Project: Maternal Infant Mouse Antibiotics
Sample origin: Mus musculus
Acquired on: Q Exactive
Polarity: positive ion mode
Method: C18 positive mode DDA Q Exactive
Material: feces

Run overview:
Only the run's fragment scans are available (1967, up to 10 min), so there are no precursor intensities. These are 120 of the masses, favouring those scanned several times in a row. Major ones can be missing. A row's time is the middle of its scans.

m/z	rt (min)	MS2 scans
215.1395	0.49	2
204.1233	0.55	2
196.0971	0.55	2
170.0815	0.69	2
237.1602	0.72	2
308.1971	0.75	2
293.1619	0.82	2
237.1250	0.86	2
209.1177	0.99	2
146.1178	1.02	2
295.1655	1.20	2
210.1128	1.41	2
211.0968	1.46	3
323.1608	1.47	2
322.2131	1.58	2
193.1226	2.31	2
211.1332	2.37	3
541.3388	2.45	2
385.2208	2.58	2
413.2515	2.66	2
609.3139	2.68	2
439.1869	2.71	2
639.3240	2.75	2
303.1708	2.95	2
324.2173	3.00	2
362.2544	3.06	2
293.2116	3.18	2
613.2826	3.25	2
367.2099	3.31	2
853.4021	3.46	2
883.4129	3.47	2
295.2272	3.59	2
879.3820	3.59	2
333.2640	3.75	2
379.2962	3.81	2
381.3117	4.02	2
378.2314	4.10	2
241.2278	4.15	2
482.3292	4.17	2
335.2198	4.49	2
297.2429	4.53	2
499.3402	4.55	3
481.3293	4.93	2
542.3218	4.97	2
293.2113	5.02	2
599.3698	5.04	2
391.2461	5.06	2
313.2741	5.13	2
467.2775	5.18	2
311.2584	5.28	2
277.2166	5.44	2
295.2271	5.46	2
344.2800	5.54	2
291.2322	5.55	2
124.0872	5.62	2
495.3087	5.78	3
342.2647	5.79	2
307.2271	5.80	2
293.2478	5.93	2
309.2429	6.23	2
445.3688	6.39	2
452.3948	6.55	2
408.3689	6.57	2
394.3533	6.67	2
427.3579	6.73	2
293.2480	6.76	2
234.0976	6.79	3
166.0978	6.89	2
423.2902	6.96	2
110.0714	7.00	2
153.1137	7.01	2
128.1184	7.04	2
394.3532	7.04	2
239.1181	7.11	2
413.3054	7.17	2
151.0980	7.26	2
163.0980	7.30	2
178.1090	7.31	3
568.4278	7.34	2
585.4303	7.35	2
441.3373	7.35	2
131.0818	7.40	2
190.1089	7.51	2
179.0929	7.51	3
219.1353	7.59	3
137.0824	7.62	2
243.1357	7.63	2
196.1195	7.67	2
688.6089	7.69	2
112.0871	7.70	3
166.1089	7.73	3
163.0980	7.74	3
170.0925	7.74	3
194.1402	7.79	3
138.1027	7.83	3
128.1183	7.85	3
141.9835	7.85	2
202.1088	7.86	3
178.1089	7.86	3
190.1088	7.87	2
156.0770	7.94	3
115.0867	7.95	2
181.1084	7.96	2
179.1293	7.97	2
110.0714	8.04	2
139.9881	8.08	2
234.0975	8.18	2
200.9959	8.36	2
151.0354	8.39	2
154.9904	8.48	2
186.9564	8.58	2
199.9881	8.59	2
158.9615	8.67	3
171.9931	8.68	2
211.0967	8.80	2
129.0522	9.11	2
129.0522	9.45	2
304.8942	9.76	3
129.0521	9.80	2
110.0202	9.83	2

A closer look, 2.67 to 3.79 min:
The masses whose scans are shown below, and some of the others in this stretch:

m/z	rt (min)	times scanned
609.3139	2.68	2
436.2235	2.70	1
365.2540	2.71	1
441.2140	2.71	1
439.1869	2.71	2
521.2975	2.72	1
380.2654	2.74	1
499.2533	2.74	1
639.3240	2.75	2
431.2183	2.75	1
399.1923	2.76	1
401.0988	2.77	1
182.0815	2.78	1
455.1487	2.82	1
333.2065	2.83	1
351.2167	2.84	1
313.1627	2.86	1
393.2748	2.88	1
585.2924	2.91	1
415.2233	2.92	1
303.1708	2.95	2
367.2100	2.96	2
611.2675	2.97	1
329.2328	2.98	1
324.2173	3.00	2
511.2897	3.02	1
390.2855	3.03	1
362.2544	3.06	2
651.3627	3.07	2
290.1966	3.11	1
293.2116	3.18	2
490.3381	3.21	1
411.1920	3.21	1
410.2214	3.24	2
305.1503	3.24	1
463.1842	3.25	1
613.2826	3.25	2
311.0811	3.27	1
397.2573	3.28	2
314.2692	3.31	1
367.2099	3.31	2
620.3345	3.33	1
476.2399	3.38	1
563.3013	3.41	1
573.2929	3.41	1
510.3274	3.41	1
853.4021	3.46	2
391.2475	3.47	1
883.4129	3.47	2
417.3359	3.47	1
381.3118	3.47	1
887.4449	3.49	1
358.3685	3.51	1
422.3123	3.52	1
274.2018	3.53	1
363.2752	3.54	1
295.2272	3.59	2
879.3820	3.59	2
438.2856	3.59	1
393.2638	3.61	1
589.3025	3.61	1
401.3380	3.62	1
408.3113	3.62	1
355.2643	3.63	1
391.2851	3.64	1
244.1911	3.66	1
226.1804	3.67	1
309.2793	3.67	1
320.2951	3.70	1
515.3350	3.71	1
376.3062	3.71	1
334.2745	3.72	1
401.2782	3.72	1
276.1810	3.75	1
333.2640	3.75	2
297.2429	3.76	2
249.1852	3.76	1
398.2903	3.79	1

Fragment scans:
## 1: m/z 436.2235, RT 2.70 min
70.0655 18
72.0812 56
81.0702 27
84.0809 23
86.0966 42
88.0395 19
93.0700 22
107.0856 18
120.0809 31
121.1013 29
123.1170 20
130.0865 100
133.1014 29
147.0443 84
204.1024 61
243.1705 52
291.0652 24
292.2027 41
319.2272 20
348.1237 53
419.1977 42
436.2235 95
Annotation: Best ion formula, uncertain: C25H30N3O4+. A better scan would help confirm this. Confidence 0.75.
Annotated peaks:
70.0655: C4H8N+
72.0812: C4H10N+
81.0702: C6H9+
84.0809: C5H10N+
86.0966: C5H12N+
88.0395: C3H6NO2+
93.0700: C7H9+
107.0856: C8H11+
120.0809: C8H10N+
123.1170: C9H15+
130.0865: C6H12NO2+
133.1014: C10H13+
147.0443: C9H7O2+
204.1024: C12H14NO2+
243.1705: C12H23N2O3+
291.0652: C18H11O4+
348.1237: C21H18NO4+ (loss of C4H12N2)
419.1977: C25H27N2O4+ (loss of NH3)
436.2235: C25H30N3O4+ precursor

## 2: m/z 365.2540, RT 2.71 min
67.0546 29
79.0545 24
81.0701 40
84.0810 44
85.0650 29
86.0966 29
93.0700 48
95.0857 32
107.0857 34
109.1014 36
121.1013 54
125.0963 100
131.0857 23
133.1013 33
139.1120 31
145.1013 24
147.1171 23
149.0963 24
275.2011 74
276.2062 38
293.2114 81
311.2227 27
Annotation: Neutral losses: 3 H2O to 311.2227. Small ions: 149.0963 C10H13O+, 147.1171 C11H15+, 145.1013 C11H13+, 139.1120 C9H15O+, 133.1013 C10H13+, 131.0857 C10H11+, 125.0963 C8H13O+, 109.1014 C8H13+, 107.0857 C8H11+, 95.0857 C7H11+, 93.0700 C7H9+, 86.0966 C5H12N+, 85.0650 C5H9O+, 84.0810 C5H10N+, 81.0701 C6H9+, 79.0545 C6H7+, 67.0546 C5H7+. Commonly read as 86.0966 (leucine or isoleucine immonium), 84.0810 (lysine or pipecolate immonium), though other structures fit. Formula: undetermined. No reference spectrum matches.

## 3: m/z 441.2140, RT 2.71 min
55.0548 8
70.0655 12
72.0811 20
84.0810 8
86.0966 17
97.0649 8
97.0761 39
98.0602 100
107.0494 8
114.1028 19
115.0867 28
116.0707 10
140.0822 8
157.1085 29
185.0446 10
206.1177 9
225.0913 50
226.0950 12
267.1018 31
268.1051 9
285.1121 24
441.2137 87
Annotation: Ion C23H29N4O5+, likely [M+H]+ of C23H28N4O5; structure open. Confidence 0.74.
Annotated peaks:
55.0548: C4H7+
70.0655: C4H8N+
72.0811: C4H10N+
84.0810: C5H10N+
86.0966: C5H12N+
97.0649: C6H9O+
97.0761: C5H9N2+
98.0602: C5H8NO+
107.0494: C7H7O+
114.1028: C5H12N3+
115.0867: C5H11N2O+
116.0707: C5H10NO2+
140.0822: C6H10N3O+
157.1085: C6H13N4O+
185.0446: C8H9O5+
206.1177: C12H16NO2+
225.0913: C15H13O2+
267.1018: C17H15O3+
285.1121: C17H17O4+
441.2137: C23H29N4O5+ precursor
Possible structures for C23H28N4O5 [M+H]+ (probability):
N=C(N)NCCCCNC(=O)C1c2cc(CCC(=O)O)ccc2OC1c1ccc(O)cc1 (in silico) 0.13
N=C(N)NCCCCNC(=O)C1C(c2ccc(O)cc2)C(C(=O)O)C1c1ccc(O)cc1 (in silico) 0.03
not listed 0.84

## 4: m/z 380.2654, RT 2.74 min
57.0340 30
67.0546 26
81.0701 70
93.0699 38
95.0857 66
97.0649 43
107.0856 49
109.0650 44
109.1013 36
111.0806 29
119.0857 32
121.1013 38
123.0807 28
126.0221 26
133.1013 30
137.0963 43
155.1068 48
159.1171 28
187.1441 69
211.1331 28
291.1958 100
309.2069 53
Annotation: Best ion formula, uncertain: C18H38NO7+. Confidence 0.78.
Annotated peaks:
57.0340: C3H5O+
67.0546: C5H7+
81.0701: C6H9+
93.0699: C7H9+
95.0857: C7H11+
97.0649: C6H9O+
107.0856: C8H11+
109.0650: C7H9O+
109.1013: C8H13+
111.0806: C7H11O+
119.0857: C9H11+
123.0807: C8H11O+
133.1013: C10H13+
137.0963: C9H13O+
155.1068: C9H15O2+
159.1171: C12H15+
291.1958: C18H27O3+
309.2069: C18H29O4+

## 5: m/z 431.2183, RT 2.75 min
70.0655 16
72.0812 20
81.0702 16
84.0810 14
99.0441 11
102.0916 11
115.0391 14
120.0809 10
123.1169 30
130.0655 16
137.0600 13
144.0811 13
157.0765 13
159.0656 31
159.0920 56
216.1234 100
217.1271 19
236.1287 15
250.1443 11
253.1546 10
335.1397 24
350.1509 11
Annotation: Ion C23H31N2O6+, likely [M+H]+ of C23H30N2O6; structure open. Confidence 0.90. Likely class: Phenols.
Annotated peaks:
70.0655: C4H8N+
72.0812: C4H10N+
81.0702: C6H9+
84.0810: C5H10N+
99.0441: C5H7O2+
102.0916: C5H12NO+
115.0391: C5H7O3+
120.0809: C8H10N+
123.1169: C9H15+
130.0655: C9H8N+
137.0600: C8H9O2+
144.0811: C10H10N+
157.0765: C10H9N2+
159.0656: C7H11O4+
159.0920: C10H11N2+
216.1234: C10H18NO4+
236.1287: C13H18NO3+
250.1443: C14H20NO3+
253.1546: C13H21N2O3+
335.1397: C20H19N2O3+
350.1509: C22H22O4+•
Possible structures for C23H30N2O6 [M+H]+ (probability):
COc1cc(CCC(=O)NCCCCNC(=O)CCc2ccc(O)c(O)c2)ccc1O (in silico) 0.18
not listed 0.82

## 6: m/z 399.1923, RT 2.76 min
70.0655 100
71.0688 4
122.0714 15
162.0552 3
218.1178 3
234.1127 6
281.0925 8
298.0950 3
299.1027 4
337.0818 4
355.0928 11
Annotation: Best ion formula, uncertain: C22H27N2O5+. Confidence 0.61.
Annotated peaks:
70.0655: C4H8N+
234.1127: C13H16NO3+
281.0925: C16H13N2O3+
299.1027: C16H15N2O4+

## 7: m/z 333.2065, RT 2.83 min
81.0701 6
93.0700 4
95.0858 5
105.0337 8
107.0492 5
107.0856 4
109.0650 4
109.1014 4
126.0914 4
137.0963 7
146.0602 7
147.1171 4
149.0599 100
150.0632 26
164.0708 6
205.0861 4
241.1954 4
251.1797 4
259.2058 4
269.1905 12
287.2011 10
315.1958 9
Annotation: Ion formula C20H29O4+; adduct and structure open. Confidence 1.00.
Annotated peaks:
81.0701: C6H9+
93.0700: C7H9+
95.0858: C7H11+
105.0337: C7H5O+
107.0492: C7H7O+
107.0856: C8H11+
137.0963: C9H13O+
149.0599: C9H9O2+
205.0861: C12H13O3+
251.1797: C19H23+
269.1905: C19H25O+ (loss of CH2O2 + H2O)
287.2011: C19H27O2+ (loss of CH2O2)
315.1958: C20H27O3+ (loss of H2O)

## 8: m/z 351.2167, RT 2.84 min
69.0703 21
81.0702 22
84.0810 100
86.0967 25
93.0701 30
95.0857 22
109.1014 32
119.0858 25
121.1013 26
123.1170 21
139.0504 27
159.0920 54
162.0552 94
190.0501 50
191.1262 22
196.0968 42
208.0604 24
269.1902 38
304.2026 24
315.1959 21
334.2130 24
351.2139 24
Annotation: Neutral losses: 2 H2O to 315.1959. Small ions: 159.0920 C10H11N2+, 139.0504 C6H7N2O2+, 123.1170 C9H15+, 119.0858 C9H11+, 109.1014 C8H13+, 95.0857 C7H11+, 93.0701 C7H9+, 86.0967 C5H12N+, 84.0810 C5H10N+, 81.0702 C6H9+, 69.0703 C5H9+. Commonly read as 159.0920 (tryptophan immonium), 86.0967 (leucine or isoleucine immonium), 84.0810 (lysine or pipecolate immonium), though other structures fit. Formula: undetermined. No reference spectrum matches.

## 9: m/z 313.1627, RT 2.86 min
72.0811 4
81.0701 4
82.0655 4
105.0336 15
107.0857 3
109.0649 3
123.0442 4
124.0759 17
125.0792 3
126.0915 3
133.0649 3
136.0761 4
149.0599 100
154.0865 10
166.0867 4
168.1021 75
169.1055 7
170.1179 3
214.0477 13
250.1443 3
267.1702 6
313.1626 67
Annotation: Ion C14H26NaO6+, likely [M+Na]+ of C14H26O6; structure open. Another ion of the same compound would help confirm this. Confidence 0.91.
Annotated peaks:
81.0701: C6H9+
105.0336: C7H5O+
149.0599: C9H9O2+
313.1626: C14H26NaO6+ precursor

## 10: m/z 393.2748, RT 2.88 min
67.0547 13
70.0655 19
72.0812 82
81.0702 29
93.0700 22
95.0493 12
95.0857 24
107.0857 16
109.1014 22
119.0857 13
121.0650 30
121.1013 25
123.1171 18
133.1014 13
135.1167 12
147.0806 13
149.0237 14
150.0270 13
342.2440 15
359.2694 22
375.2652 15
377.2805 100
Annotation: Best ion formula, uncertain: C22H37N2O4+. Confidence 0.70.
Annotated peaks:
67.0547: C5H7+
70.0655: C4H8N+
72.0812: C4H10N+
81.0702: C6H9+
93.0700: C7H9+
95.0493: C6H7O+
95.0857: C7H11+
107.0857: C8H11+
109.1014: C8H13+
119.0857: C9H11+
121.0650: C8H9O+
123.1171: C9H15+
133.1014: C10H13+
135.1167: C10H15+
147.0806: C10H11O+
149.0237: C8H5O3+
375.2652: C22H35N2O3+ (loss of H2O)

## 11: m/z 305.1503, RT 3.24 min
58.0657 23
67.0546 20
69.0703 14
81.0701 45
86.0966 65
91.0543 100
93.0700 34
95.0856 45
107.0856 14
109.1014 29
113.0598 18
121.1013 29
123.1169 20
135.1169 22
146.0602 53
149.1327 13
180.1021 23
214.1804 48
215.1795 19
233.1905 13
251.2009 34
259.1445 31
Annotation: Ion C16H21N2O4+, likely [M+H]+ of C16H20N2O4; structure open. Confidence 0.89. Likely class: Carboxylic acids and derivatives.
Annotated peaks:
58.0657: C3H8N+
67.0546: C5H7+
69.0703: C5H9+
81.0701: C6H9+
86.0966: C5H12N+
91.0543: C7H7+
93.0700: C7H9+
95.0856: C7H11+
107.0856: C8H11+
109.1014: C8H13+
113.0598: C6H9O2+
123.1169: C9H15+
135.1169: C10H15+
146.0602: C9H8NO+
149.1327: C11H17+
180.1021: C10H14NO2+
259.1445: C15H19N2O2+ (loss of CH2O2)
Possible structures for C16H20N2O4 [M+H]+ (probability):
CCC(C)C(NC(=O)CC1C(=O)Nc2ccccc21)C(=O)O (in silico) 0.12
not listed 0.88

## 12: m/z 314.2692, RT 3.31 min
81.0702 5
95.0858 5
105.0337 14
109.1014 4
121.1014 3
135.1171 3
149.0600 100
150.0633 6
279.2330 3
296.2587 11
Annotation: Ion formula C18H36NO3+; adduct and structure open.

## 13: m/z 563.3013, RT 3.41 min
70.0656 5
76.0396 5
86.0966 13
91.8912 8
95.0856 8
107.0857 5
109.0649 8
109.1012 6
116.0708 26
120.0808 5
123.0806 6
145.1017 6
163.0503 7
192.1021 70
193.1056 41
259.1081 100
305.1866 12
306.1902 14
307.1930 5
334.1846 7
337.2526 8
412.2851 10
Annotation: Small ions: 145.1017 C11H13+, 123.0806 C8H11O+, 120.0808 C8H10N+, 116.0708 C5H10NO2+, 109.1012 C8H13+, 109.0649 C7H9O+, 107.0857 C8H11+, 95.0856 C7H11+, 86.0966 C5H12N+, 76.0396 C2H6NO2+, 70.0656 C4H8N+. Formula: undetermined. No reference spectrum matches.

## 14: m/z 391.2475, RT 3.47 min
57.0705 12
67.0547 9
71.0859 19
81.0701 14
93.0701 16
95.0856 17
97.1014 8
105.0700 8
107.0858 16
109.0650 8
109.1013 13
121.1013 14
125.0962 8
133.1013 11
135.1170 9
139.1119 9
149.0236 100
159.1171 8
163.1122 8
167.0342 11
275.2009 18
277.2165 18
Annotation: Best ion formula, uncertain: C23H35O5+. Confidence 0.68.
Annotated peaks:
57.0705: C4H9+
67.0547: C5H7+
71.0859: C5H11+
81.0701: C6H9+
93.0701: C7H9+
95.0856: C7H11+
97.1014: C7H13+
105.0700: C8H9+
107.0858: C8H11+
109.0650: C7H9O+
109.1013: C8H13+
125.0962: C8H13O+
133.1013: C10H13+
135.1170: C10H15+
139.1119: C9H15O+
149.0236: C8H5O3+
159.1171: C12H15+
163.1122: C11H15O+
167.0342: C8H7O4+
275.2009: C18H27O2+
277.2165: C18H29O2+

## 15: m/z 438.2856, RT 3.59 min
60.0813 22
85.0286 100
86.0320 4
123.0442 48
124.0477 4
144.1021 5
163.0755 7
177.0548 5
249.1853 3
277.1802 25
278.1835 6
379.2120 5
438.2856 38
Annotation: Fragments are those of a acylcarnitine. Mass fits CAR 17:4;O2, C24H39NO6, as [M+H]+.
Annotated peaks:
60.0813: C3H10N+
85.0286: C4H5O2+
123.0442: C7H7O2+
144.1021: C7H14NO2+
163.0755: C10H11O2+
177.0548: C10H9O3+
277.1802: C17H25O3+
379.2120: C21H31O6+ (loss of C3H9N)
438.2856: C24H40NO6+ precursor

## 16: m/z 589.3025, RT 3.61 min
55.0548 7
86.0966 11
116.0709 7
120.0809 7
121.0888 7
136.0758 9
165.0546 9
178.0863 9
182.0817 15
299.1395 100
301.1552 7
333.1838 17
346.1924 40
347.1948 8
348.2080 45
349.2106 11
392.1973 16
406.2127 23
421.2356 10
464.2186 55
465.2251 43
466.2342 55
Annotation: Ion C33H41N4O6+, likely [M+H]+ of C33H40N4O6; structure open. Confidence 0.95.
Annotated peaks:
55.0548: C4H7+
86.0966: C5H12N+
116.0709: C5H10NO2+
120.0809: C8H10N+
136.0758: C8H10NO+
165.0546: C9H9O3+
178.0863: C10H12NO2+
182.0817: C9H12NO3+
299.1395: C17H19N2O3+
301.1552: C17H21N2O3+
333.1838: C21H23N3O+•
346.1924: C22H24N3O+
348.2080: C22H26N3O+
392.1973: C23H26N3O3+
406.2127: C24H28N3O3+
464.2186: C26H30N3O5+
465.2251: C26H31N3O5+•
466.2342: C26H32N3O5+

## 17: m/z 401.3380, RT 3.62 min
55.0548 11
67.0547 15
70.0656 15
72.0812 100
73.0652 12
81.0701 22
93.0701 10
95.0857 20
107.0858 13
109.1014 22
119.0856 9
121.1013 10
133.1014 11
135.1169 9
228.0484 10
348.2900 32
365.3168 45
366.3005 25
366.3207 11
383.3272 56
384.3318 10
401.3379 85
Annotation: Ion C22H45N2O4+, likely [M+H]+ of C22H44N2O4; structure open. Confidence 0.94.
Annotated peaks:
55.0548: C4H7+
67.0547: C5H7+
70.0656: C4H8N+
72.0812: C4H10N+
73.0652: C4H9O+
81.0701: C6H9+
93.0701: C7H9+
95.0857: C7H11+
107.0858: C8H11+
109.1014: C8H13+
119.0856: C9H11+
133.1014: C10H13+
135.1169: C10H15+
348.2900: C22H38NO2+ (loss of 2 H2O + NH3)
365.3168: C22H41N2O2+ (loss of 2 H2O)
366.3005: C22H40NO3+ (loss of H2O + NH3)
383.3272: C22H43N2O3+ (loss of H2O)
401.3379: C22H45N2O4+ precursor

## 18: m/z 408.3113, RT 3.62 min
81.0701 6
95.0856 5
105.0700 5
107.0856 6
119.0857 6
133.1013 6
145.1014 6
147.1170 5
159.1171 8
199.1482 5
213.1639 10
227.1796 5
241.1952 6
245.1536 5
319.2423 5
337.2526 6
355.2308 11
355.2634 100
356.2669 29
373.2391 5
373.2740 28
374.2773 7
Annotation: Tentatively 7alpha-hydroxy-3-oxo-5beta-cholan-24-oate, CC(CCC(=O)O)C1CCC2C3C(O)CC4CC(=O)CCC4(C)C3CCC12C or a related isomer (C24H38O4, [M+NH4]+). Confidence 0.68.
Annotated peaks:
81.0701: C6H9+
95.0856: C7H11+
105.0700: C8H9+
107.0856: C8H11+
119.0857: C9H11+
133.1013: C10H13+
145.1014: C11H13+
147.1170: C11H15+
159.1171: C12H15+
199.1482: C15H19+
213.1639: C16H21+
319.2423: C24H31+
337.2526: C24H33O+
355.2634: C24H35O2+ (loss of 2 H2O + NH3)
373.2740: C24H37O3+ (loss of H2O + NH3)

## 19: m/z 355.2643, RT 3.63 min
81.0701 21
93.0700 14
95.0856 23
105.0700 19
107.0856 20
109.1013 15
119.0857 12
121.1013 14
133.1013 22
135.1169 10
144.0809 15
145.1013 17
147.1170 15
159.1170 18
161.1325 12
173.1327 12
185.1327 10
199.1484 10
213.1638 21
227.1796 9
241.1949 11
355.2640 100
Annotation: Elutes with scan 18, and the two masses fit one molecule, C24H38O4, as [M+NH4]+ there and [M+H-2H2O]+ here. So this ion is probably C24H35O2+.
Annotated peaks:
81.0701: C6H9+
93.0700: C7H9+
95.0856: C7H11+
105.0700: C8H9+
107.0856: C8H11+
109.1013: C8H13+
119.0857: C9H11+
133.1013: C10H13+
135.1169: C10H15+
145.1013: C11H13+
147.1170: C11H15+
159.1170: C12H15+
161.1325: C12H17+
173.1327: C13H17+
185.1327: C14H17+
199.1484: C15H19+
213.1638: C16H21+
227.1796: C17H23+
241.1949: C18H25+
355.2640: C24H35O2+ precursor

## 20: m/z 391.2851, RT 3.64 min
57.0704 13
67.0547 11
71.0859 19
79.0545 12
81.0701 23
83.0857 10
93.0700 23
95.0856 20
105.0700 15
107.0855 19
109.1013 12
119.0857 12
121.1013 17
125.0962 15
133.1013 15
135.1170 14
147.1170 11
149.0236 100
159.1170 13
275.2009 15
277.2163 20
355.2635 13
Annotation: Ion formula C24H39O4+; adduct and structure open. Confidence 0.95.
Annotated peaks:
57.0704: C4H9+
67.0547: C5H7+
71.0859: C5H11+
79.0545: C6H7+
81.0701: C6H9+
83.0857: C6H11+
93.0700: C7H9+
95.0856: C7H11+
105.0700: C8H9+
107.0855: C8H11+
109.1013: C8H13+
119.0857: C9H11+
125.0962: C8H13O+
133.1013: C10H13+
135.1170: C10H15+
147.1170: C11H15+
149.0236: C8H5O3+
159.1170: C12H15+
275.2009: C18H27O2+
277.2163: C18H29O2+
355.2635: C24H35O2+ (loss of 2 H2O)

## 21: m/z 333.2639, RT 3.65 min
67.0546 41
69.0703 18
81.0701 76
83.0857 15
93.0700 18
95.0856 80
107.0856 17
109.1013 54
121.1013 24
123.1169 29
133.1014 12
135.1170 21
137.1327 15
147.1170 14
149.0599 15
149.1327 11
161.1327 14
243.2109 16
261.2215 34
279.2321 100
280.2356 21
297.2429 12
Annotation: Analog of 13,14-dihydro Prostaglandin F1-alpha (CCCCCC(O)CCC1C(O)CC(O)C1CCCCCCC(=O)O); mass difference -26.0157, -C2H2. Ion C18H37O5+, neutral C18H36O5. Reads as C2H2 fewer. The link is tentative.
Annotated peaks:
67.0546: C5H7+
69.0703: C5H9+
81.0701: C6H9+
83.0857: C6H11+
93.0700: C7H9+
95.0856: C7H11+
107.0856: C8H11+
109.1013: C8H13+
123.1169: C9H15+
133.1014: C10H13+
135.1170: C10H15+
137.1327: C10H17+
147.1170: C11H15+
149.1327: C11H17+
161.1327: C12H17+
243.2109: C18H27+
261.2215: C18H29O+
279.2321: C18H31O2+ (loss of 3 H2O)
297.2429: C18H33O3+ (loss of 2 H2O)

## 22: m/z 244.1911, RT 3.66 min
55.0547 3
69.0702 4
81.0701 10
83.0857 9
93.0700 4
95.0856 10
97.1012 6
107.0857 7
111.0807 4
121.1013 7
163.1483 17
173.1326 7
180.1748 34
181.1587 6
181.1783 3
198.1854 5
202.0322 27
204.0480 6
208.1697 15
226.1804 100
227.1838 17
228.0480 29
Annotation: Ion C13H26NO3+, likely [M+H]+ of C13H25NO3; structure open. Confidence 0.96. Likely class: Fatty Acyls.
Annotated peaks:
69.0702: C5H9+
81.0701: C6H9+
83.0857: C6H11+
93.0700: C7H9+
95.0856: C7H11+
97.1012: C7H13+
107.0857: C8H11+
163.1483: C12H19+
173.1326: C13H17+
180.1748: C12H22N+ (loss of CH2O2 + H2O)
181.1587: C12H21O+ (loss of CH5NO2)
198.1854: C12H24NO+ (loss of CH2O2)
208.1697: C13H22NO+ (loss of 2 H2O)
226.1804: C13H24NO2+ (loss of H2O)
Possible structures for C13H25NO3 [M+H]+ (probability):
13-amino-13-oxotridecanoic acid, NC(=O)CCCCCCCCCCCC(=O)O (in silico) 0.21
not listed 0.79

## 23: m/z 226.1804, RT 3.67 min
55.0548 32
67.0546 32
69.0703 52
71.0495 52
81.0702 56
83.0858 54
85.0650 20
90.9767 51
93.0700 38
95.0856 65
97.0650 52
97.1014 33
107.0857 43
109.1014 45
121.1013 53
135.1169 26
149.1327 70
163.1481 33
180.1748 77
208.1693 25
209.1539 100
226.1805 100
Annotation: Comes out with scan 22, and the two masses fit one molecule, C13H25NO3, as [M+H]+ there and [M+H-H2O]+ here. So this ion is probably C13H24NO2+.
Annotated peaks:
55.0548: C4H7+
67.0546: C5H7+
69.0703: C5H9+
71.0495: C4H7O+
81.0702: C6H9+
83.0858: C6H11+
85.0650: C5H9O+
93.0700: C7H9+
95.0856: C7H11+
97.0650: C6H9O+
97.1014: C7H13+
107.0857: C8H11+
109.1014: C8H13+
135.1169: C10H15+ (loss of C3H9NO2)
163.1481: C12H19+ (loss of CH5NO2)
180.1748: C12H22N+ (loss of CH2O2)
226.1805: C13H24NO2+ precursor

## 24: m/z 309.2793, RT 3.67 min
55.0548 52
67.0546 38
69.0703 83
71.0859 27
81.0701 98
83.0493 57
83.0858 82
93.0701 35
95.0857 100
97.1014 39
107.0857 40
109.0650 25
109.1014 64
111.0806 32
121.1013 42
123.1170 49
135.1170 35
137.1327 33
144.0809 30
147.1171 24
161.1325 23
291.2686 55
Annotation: Ion formula C20H37O2+; adduct and structure open. Confidence 1.00.
Annotated peaks:
55.0548: C4H7+
67.0546: C5H7+
69.0703: C5H9+
71.0859: C5H11+
81.0701: C6H9+
83.0493: C5H7O+
83.0858: C6H11+
93.0701: C7H9+
95.0857: C7H11+
97.1014: C7H13+
107.0857: C8H11+
109.0650: C7H9O+
109.1014: C8H13+
111.0806: C7H11O+
123.1170: C9H15+
135.1170: C10H15+
137.1327: C10H17+
147.1171: C11H15+
161.1325: C12H17+
291.2686: C20H35O+ (loss of H2O)

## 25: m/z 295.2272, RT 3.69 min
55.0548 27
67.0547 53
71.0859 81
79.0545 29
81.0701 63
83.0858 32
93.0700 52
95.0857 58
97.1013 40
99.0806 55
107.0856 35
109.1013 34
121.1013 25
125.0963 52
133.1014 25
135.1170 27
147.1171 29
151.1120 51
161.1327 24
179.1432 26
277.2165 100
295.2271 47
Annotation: Ion formula C18H31O3+; adduct and structure open. Confidence 1.00.
Annotated peaks:
55.0548: C4H7+
67.0547: C5H7+
71.0859: C5H11+
79.0545: C6H7+
81.0701: C6H9+
83.0858: C6H11+
93.0700: C7H9+
95.0857: C7H11+
97.1013: C7H13+
99.0806: C6H11O+
107.0856: C8H11+
109.1013: C8H13+
125.0963: C8H13O+
133.1014: C10H13+
135.1170: C10H15+
147.1171: C11H15+
151.1120: C10H15O+
161.1327: C12H17+
179.1432: C12H19O+
277.2165: C18H29O2+ (loss of H2O)
295.2271: C18H31O3+ precursor

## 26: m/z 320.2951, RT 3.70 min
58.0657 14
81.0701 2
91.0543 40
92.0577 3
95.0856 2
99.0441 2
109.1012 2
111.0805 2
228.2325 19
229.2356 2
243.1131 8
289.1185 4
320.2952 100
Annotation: Ion C21H38NO+, likely [M]+ of C21H38NO; structure open. Confidence 0.92. Likely class: Benzene and substituted derivatives.
Annotated peaks:
58.0657: C3H8N+
81.0701: C6H9+
91.0543: C7H7+
95.0856: C7H11+
109.1012: C8H13+
228.2325: C14H30NO+ (loss of C7H8)
320.2952: C21H38NO+ precursor
Possible structures for C21H38NO [M]+ (probability):
benzyl-(12-hydroxydodecyl)-dimethylazanium, C[N+](C)(CCCCCCCCCCCCO)Cc1ccccc1 0.45
not listed 0.55

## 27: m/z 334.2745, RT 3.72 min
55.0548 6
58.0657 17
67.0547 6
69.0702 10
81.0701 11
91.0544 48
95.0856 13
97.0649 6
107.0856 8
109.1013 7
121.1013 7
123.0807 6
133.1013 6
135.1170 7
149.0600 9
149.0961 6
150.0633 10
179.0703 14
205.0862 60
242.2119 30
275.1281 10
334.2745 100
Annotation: Best ion formula, uncertain: C21H36NO2+. Confidence 0.86.
Annotated peaks:
55.0548: C4H7+
58.0657: C3H8N+
67.0547: C5H7+
69.0702: C5H9+
81.0701: C6H9+
91.0544: C7H7+
95.0856: C7H11+
97.0649: C6H9O+
107.0856: C8H11+
109.1013: C8H13+
123.0807: C8H11O+
133.1013: C10H13+
135.1170: C10H15+
149.0600: C9H9O2+
149.0961: C10H13O+
242.2119: C14H28NO2+ (loss of C7H8)
334.2745: C21H36NO2+ precursor
Possible structures for C21H32O2 [M+NH4]+ (probability):
pregnenolone, CC(=O)C1CCC2C3CC=C4CC(O)CCC4(C)C3CCC12C 0.13
5beta-pregnan-3,20-dione, CC(=O)C1CCC2C3CCC4CC(=O)CCC4(C)C3CCC12C 0.06
not listed 0.81

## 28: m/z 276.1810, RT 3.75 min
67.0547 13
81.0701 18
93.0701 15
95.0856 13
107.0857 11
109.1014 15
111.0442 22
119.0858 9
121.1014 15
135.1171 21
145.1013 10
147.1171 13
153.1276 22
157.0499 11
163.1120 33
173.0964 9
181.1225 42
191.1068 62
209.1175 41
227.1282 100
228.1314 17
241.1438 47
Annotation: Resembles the [M+NH4]+ spectrum of 4-Oxododecanedioic acid (O=C(O)CCCCCCCC(=O)CCC(=O)O, m/z 262.1649); the precursor differs by +CH2. Ion C13H26NO5+, neutral C13H22O5. The formula is firmer than the structure.
Annotated peaks:
93.0701: C7H9+
95.0856: C7H11+
107.0857: C8H11+
109.1014: C8H13+
111.0442: C6H7O2+
119.0858: C9H11+
135.1171: C10H15+
145.1013: C11H13+
147.1171: C11H15+
153.1276: C10H17O+
163.1120: C11H15O+
173.0964: C12H13O+
181.1225: C11H17O2+
191.1068: C12H15O2+
209.1175: C12H17O3+
227.1282: C12H19O4+
241.1438: C13H21O4+ (loss of H2O + NH3)

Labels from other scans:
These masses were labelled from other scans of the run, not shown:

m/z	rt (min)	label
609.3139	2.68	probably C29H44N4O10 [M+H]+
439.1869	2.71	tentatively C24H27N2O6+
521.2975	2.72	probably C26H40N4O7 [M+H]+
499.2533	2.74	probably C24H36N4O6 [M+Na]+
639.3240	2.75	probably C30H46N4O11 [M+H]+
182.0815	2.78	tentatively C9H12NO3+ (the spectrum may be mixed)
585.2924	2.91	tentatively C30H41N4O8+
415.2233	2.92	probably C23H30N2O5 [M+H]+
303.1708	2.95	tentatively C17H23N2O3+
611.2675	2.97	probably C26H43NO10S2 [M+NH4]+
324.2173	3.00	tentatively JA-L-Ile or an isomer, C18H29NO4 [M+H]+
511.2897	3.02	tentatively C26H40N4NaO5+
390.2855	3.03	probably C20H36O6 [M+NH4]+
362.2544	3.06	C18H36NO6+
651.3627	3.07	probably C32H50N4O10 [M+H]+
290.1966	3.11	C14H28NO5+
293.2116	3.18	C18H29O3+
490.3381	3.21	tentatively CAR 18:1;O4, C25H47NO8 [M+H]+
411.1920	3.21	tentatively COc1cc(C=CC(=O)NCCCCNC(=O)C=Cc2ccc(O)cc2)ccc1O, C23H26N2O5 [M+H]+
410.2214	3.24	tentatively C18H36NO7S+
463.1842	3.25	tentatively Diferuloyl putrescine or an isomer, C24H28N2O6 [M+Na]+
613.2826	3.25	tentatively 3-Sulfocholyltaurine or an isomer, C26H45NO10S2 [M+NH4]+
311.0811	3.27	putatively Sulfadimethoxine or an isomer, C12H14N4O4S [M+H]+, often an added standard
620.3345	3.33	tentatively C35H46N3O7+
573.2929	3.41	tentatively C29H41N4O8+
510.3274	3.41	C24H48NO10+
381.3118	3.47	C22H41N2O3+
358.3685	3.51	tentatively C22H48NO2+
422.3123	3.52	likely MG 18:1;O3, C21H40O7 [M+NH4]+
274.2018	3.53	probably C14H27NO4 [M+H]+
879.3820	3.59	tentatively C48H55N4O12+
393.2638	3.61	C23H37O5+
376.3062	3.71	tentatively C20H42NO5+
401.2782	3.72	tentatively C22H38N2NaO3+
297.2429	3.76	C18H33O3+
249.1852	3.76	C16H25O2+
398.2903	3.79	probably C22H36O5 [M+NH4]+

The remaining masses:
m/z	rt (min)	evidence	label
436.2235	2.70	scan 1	tentatively C25H30N3O4+
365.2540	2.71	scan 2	unassigned
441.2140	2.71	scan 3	probably C23H28N4O5 [M+H]+
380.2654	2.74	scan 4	tentatively C18H38NO7+
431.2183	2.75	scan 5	probably C23H30N2O6 [M+H]+
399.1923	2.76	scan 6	tentatively C22H27N2O5+
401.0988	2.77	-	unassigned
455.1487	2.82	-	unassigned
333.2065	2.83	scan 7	C20H29O4+
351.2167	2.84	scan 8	unassigned
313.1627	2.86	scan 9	probably C14H26O6 [M+Na]+
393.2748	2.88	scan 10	tentatively C22H37N2O4+
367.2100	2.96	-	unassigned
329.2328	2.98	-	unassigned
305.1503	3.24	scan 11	probably C16H20N2O4 [M+H]+
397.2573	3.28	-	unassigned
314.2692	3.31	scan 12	probably C18H36NO3+
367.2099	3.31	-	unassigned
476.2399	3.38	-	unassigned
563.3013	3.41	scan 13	unassigned
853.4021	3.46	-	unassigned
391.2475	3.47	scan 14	tentatively C23H35O5+
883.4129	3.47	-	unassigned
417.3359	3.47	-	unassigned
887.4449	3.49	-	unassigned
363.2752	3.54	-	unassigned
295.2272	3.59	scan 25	C18H31O3+
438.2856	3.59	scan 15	CAR 17:4;O2, C24H39NO6 [M+H]+
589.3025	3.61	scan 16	probably C33H40N4O6 [M+H]+
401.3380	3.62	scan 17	probably C22H44N2O4 [M+H]+
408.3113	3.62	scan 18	tentatively 7alpha-hydroxy-3-oxo-5beta-cholan-24-oate or an isomer, C24H38O4 [M+NH4]+
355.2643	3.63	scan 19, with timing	probably [M+H-2H2O]+ of the molecule that gives 408.3113 (tentatively 7alpha-hydroxy-3-oxo-5beta-cholan-24-oate or an isomer)
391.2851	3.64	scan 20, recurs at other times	C24H39O4+ (perhaps background, or a peak's tail)
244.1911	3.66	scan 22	probably C13H25NO3 [M+H]+
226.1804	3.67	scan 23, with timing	probably [M+H-H2O]+ of the molecule that gives 244.1911 (C13H25NO3)
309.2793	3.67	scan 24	C20H37O2+
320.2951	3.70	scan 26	probably C21H38NO [M]+
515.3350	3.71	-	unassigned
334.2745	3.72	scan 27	tentatively C21H36NO2+
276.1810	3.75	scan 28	probably C13H22O5 [M+NH4]+
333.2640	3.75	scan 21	C18H37O5+

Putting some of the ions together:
- At 3.62 min, 2 masses probably come from one molecule, tentatively 7alpha-hydroxy-3-oxo-5beta-cholan-24-oate or an isomer (C24H38O4): 408.3113 [M+NH4]+ and 355.2643 [M+H-2H2O]+.
- At 3.66 min, 2 masses probably come from one molecule, C13H25NO3: 244.1911 [M+H]+ and 226.1804 [M+H-H2O]+.